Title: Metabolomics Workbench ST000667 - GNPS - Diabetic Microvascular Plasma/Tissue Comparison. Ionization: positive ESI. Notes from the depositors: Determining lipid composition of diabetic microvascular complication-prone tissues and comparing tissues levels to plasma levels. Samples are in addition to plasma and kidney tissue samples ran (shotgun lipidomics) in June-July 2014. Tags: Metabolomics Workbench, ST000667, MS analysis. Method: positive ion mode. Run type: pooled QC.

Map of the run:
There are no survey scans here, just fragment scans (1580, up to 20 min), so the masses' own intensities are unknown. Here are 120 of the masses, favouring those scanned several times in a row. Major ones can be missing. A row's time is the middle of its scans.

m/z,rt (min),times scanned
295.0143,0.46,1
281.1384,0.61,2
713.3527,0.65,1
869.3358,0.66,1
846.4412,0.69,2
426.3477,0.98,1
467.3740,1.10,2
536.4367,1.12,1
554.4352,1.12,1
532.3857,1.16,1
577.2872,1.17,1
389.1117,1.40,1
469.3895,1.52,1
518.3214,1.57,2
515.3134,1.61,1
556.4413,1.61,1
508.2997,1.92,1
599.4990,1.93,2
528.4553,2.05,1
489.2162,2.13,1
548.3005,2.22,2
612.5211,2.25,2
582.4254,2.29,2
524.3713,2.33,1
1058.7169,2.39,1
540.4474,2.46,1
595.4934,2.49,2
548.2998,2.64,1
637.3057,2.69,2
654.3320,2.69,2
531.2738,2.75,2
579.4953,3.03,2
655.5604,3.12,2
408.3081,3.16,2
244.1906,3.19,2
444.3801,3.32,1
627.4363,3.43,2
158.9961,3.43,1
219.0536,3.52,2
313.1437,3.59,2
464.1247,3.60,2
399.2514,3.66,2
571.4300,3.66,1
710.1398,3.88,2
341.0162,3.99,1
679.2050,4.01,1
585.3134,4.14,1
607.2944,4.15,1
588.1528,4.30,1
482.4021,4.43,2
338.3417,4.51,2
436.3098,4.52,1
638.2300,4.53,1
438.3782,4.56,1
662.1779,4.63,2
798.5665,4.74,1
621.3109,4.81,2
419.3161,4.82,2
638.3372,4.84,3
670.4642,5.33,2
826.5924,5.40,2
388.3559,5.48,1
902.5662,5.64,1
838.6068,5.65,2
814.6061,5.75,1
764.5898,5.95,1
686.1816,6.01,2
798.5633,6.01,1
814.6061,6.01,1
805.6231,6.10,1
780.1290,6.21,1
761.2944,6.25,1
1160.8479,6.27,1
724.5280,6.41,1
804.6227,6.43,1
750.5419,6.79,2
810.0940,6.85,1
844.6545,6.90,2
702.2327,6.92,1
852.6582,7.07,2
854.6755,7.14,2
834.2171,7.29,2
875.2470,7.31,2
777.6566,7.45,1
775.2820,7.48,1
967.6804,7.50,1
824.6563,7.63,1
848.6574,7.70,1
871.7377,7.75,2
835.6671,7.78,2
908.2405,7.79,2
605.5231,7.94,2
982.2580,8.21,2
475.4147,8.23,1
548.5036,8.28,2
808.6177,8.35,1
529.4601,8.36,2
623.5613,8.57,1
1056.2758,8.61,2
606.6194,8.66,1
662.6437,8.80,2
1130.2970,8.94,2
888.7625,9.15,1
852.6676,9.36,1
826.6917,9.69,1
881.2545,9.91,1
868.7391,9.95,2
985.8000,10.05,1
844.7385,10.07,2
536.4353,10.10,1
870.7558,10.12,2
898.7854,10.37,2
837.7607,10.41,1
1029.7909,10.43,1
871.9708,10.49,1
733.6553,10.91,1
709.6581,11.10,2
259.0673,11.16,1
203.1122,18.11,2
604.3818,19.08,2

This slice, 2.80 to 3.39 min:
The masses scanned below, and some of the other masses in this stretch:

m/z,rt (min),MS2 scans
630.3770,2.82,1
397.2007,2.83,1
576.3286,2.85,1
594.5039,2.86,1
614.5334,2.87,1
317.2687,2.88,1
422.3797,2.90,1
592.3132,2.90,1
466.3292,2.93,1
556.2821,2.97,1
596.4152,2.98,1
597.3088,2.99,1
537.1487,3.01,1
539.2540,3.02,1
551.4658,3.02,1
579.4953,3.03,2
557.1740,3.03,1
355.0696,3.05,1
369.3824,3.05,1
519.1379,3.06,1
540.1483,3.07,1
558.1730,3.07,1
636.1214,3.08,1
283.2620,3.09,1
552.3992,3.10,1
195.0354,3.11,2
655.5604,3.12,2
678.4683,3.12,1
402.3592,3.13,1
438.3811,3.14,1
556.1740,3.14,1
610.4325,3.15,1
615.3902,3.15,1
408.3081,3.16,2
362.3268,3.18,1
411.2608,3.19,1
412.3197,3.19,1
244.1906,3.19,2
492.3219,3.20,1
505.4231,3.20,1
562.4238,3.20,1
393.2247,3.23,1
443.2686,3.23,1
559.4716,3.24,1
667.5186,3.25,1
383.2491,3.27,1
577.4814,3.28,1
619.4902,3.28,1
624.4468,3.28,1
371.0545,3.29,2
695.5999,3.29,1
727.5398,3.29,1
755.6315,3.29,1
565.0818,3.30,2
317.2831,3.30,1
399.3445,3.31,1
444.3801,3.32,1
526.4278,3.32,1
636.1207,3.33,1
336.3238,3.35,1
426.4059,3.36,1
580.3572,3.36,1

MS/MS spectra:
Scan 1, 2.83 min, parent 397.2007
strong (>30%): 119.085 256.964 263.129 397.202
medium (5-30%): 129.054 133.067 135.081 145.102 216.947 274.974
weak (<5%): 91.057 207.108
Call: Ion formula probably C24H29O5+. (p = 0.58).
Peak formulas, by exact mass:
- 119.085 C9H11+
- 135.081 C9H11O+
- 145.102 C11H13+
- 263.129 C15H19O4+
- 397.202 precursor
Ranked candidates for C24H30O6 [M+H-H2O]+:
- Dimethyldibenzylidene sorbitol, Cc1ccc(C2OC3COC(c4ccc(C)c(C)c4)OC3C(C(O)CO)O2)cc1C: 0.18
- Cc1cc(C)cc(C2OC3COC(c4cc(C)cc(C)c4)OC3C(C(O)CO)O2)c1: 0.03
- not listed: 0.79

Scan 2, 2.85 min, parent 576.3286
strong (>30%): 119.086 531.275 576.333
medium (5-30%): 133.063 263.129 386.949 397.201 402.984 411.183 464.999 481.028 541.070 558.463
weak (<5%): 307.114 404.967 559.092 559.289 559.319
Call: By mass alone: 119.086 C9H11+. Formula candidates: C28H51NO9P+, score 0.17.

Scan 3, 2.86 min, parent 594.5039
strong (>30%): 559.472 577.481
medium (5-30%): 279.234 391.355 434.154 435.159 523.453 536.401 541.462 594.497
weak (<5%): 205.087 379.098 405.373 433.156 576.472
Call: Likely formula C36H64O5 ([M+NH4]+, ion C36H68NO5+). (p = 0.85).
Peak formulas, by exact mass:
- 279.234 C18H31O2+
- 391.355 C26H47O2+
- 405.373 C27H49O2+
- 523.453 C36H59O2+
- 541.462 C36H61O3+
- 559.472 C36H63O4+
- 577.481 C36H65O5+

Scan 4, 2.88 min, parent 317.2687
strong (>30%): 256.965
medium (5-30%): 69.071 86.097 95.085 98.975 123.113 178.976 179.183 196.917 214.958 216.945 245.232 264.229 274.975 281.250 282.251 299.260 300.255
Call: By mass alone: 95.085 C7H11+, 86.097 C5H12N+.

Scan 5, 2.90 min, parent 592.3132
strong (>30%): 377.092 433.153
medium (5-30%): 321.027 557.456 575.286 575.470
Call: Unassigned.

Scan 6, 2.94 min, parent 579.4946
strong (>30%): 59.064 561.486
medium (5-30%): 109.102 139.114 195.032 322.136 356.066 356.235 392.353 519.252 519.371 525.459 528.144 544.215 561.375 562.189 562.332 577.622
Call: Neutral losses: H2O to 561.486. By mass alone: 109.102 C8H13+.

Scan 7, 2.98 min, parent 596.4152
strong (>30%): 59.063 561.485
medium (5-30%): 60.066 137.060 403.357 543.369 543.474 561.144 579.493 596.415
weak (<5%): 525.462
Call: Ion formula C33H58NO8+; adduct and structure open. This scan alone may not settle the call.

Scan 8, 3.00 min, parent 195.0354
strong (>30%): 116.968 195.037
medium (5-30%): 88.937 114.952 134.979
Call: Reads as inorganic or metal-containing ion. (p = 0.80)

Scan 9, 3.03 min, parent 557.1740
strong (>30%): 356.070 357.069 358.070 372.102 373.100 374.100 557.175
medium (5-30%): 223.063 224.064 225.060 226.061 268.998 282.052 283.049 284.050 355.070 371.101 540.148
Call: Neutral losses: NH3 to 540.148. Formula candidates: C23H33N4O8S2+, score 0.21; C31H29N2O6S+, score 0.08.

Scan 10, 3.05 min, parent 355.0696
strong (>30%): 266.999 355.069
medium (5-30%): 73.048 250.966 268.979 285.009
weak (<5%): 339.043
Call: Reads as siloxane background ion. (p = 0.95)

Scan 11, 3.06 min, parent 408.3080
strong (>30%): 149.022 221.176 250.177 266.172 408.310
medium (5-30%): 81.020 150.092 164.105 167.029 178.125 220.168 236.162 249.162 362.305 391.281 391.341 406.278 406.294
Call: Neutral losses: NH3 to 391.281, CH2O2 to 362.305. By mass alone: 150.092 C9H12NO+.

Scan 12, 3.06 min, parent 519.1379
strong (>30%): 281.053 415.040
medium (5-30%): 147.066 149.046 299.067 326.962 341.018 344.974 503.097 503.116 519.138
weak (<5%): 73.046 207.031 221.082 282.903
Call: Reads as siloxane background ion. (p = 0.95)

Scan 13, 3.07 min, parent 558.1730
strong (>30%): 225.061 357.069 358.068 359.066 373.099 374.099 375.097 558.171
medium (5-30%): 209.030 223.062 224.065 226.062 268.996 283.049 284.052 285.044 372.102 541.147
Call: Neutral losses: NH3 to 541.147. Formula candidates: C26H28N3O11+, score 0.11.

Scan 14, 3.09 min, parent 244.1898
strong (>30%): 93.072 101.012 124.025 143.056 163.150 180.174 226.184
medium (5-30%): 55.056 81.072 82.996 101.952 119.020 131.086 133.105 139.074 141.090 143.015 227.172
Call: Neutral losses: CH2O2 + H2O to 180.174.

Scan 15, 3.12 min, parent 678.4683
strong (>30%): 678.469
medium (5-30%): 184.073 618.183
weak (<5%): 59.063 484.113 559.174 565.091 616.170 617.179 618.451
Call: Tentatively the lipid PC 27:1;O (C35H68NO9P, [M+H]+). (p = 0.67).
Peak formulas, by exact mass:
- 184.073 C5H15NO4P+
- 678.469 precursor

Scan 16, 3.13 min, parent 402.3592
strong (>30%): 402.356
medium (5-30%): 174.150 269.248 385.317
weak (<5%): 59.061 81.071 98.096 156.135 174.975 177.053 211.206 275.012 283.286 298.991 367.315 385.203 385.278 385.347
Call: By mass alone: 174.150 C9H20NO2+, 98.096 C6H12N+, 59.061 C2H7N2+. Formula candidates: C23H48NO4+, score 0.44.

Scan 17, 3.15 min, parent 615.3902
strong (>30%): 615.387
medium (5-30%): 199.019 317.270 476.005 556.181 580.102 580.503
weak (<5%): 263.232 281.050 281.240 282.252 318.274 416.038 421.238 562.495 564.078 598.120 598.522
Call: Ion formula C34H56NaO8+; adduct and structure open. Another ion of the same compound would help confirm this.

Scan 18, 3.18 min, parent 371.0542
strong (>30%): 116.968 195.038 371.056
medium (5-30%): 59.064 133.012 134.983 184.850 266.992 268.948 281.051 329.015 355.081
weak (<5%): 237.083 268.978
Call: Reads as metal adduct ion. This scan alone may not settle the call. (p = 0.74)

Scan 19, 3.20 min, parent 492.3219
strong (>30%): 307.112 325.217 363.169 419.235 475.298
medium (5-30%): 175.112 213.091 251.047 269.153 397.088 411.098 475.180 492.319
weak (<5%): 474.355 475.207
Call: Likely formula C28H43O4P ([M+NH4]+, ion C28H47NO4P+).

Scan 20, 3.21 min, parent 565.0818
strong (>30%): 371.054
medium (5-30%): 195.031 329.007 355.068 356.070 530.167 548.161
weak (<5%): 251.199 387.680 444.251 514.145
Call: Formula candidates: C16H27N2O16P2+, score 0.10.

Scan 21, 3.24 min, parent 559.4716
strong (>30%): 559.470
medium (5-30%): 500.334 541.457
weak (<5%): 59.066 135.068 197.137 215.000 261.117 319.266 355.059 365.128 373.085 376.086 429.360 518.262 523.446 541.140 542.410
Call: Ion formula probably C36H63O4+.

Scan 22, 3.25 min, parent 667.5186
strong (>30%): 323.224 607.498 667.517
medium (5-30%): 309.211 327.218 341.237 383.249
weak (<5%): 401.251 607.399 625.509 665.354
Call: Neutral losses: C2H2O to 625.509, C2H4O2 to 607.498. Formula candidates: C45H67N2O2+, score 0.10.

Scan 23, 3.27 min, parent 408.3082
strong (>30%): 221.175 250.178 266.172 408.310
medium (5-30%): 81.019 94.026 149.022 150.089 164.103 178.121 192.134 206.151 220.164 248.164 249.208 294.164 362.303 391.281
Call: Neutral losses: CH2O2 to 362.303. Formula candidates: C22H43NNaO4+, score 0.09.

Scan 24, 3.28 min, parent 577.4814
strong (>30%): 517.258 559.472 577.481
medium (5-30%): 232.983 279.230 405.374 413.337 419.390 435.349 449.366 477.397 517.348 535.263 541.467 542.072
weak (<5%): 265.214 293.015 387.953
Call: Ion formula probably C36H65O5+. This scan alone may not settle the call. (p = 0.74).
Peak formulas, by exact mass:
- 405.374 C27H49O2+
- 419.390 C28H51O2+
- 435.349 C27H47O4+
- 449.366 C28H49O4+
- 477.397 C30H53O4+
- 559.472 C36H63O4+
- 577.481 precursor

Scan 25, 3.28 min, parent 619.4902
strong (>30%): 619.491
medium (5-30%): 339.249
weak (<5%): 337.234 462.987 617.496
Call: Ion formula probably C36H68NaO6+. (p = 0.84).
Peak formulas, by exact mass:
- 337.234 C18H34NaO4+
- 339.249 C18H36NaO4+
- 619.491 precursor

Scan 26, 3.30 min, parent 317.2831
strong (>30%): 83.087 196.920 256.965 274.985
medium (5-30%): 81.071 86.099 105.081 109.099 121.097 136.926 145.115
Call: Ion formula probably C22H37O+. Another ion of the same compound would help confirm this.

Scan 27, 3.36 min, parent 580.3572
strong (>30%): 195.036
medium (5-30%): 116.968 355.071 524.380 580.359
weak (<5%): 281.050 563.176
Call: Formula candidates: C28H55NO9P+, score 0.08.

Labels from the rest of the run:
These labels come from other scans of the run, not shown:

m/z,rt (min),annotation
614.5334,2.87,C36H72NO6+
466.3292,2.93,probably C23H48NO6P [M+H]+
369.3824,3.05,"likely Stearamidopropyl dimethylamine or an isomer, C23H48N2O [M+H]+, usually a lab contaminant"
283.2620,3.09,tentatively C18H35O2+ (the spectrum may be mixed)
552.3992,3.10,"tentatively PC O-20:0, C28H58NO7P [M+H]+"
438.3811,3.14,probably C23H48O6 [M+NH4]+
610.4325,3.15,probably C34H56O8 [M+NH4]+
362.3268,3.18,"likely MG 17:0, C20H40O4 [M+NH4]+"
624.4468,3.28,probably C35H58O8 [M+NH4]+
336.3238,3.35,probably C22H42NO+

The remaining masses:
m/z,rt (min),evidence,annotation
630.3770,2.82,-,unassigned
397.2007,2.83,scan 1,tentatively C24H29O5+
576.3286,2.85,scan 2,unassigned
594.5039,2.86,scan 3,probably C36H64O5 [M+NH4]+
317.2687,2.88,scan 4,unassigned
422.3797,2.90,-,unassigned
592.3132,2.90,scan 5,unassigned
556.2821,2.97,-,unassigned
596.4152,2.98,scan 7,probably C33H58NO8+
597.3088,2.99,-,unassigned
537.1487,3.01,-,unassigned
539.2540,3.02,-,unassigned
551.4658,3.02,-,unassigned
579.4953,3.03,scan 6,unassigned
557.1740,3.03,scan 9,unassigned
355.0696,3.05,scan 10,probably a siloxane background ion
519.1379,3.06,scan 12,probably a siloxane background ion
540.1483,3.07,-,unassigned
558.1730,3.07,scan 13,unassigned
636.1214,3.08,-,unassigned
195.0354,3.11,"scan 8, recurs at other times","probably an inorganic or metal-containing ion (perhaps background, or a peak's tail)"
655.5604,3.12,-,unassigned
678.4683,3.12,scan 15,"tentatively PC 27:1;O, C35H68NO9P [M+H]+"
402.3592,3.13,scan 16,unassigned
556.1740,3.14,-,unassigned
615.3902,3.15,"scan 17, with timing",probably [M+Na]+ of the molecule that gives 610.4325 (C34H56O8)
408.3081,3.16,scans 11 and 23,unassigned
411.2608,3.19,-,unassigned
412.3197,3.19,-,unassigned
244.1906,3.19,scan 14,unassigned
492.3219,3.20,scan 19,probably C28H43O4P [M+NH4]+
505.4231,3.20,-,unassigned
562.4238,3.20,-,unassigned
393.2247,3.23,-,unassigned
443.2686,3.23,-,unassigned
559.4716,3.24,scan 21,tentatively C36H63O4+
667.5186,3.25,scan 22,unassigned
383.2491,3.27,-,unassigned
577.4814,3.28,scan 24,tentatively C36H65O5+
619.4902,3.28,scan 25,tentatively C36H68NaO6+
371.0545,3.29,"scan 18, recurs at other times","probably a metal adduct ion (perhaps background, or a peak's tail)"
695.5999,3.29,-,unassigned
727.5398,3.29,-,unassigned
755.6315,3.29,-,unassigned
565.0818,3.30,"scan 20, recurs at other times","unassigned (perhaps background, or a peak's tail)"
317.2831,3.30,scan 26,tentatively C22H37O+
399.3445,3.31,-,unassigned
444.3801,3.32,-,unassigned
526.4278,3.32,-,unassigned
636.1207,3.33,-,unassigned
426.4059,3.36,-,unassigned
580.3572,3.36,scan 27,unassigned

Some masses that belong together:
- At 3.15 min, 2 masses probably come from one molecule, C34H56O8: 610.4325 [M+NH4]+ and 615.3902 [M+Na]+.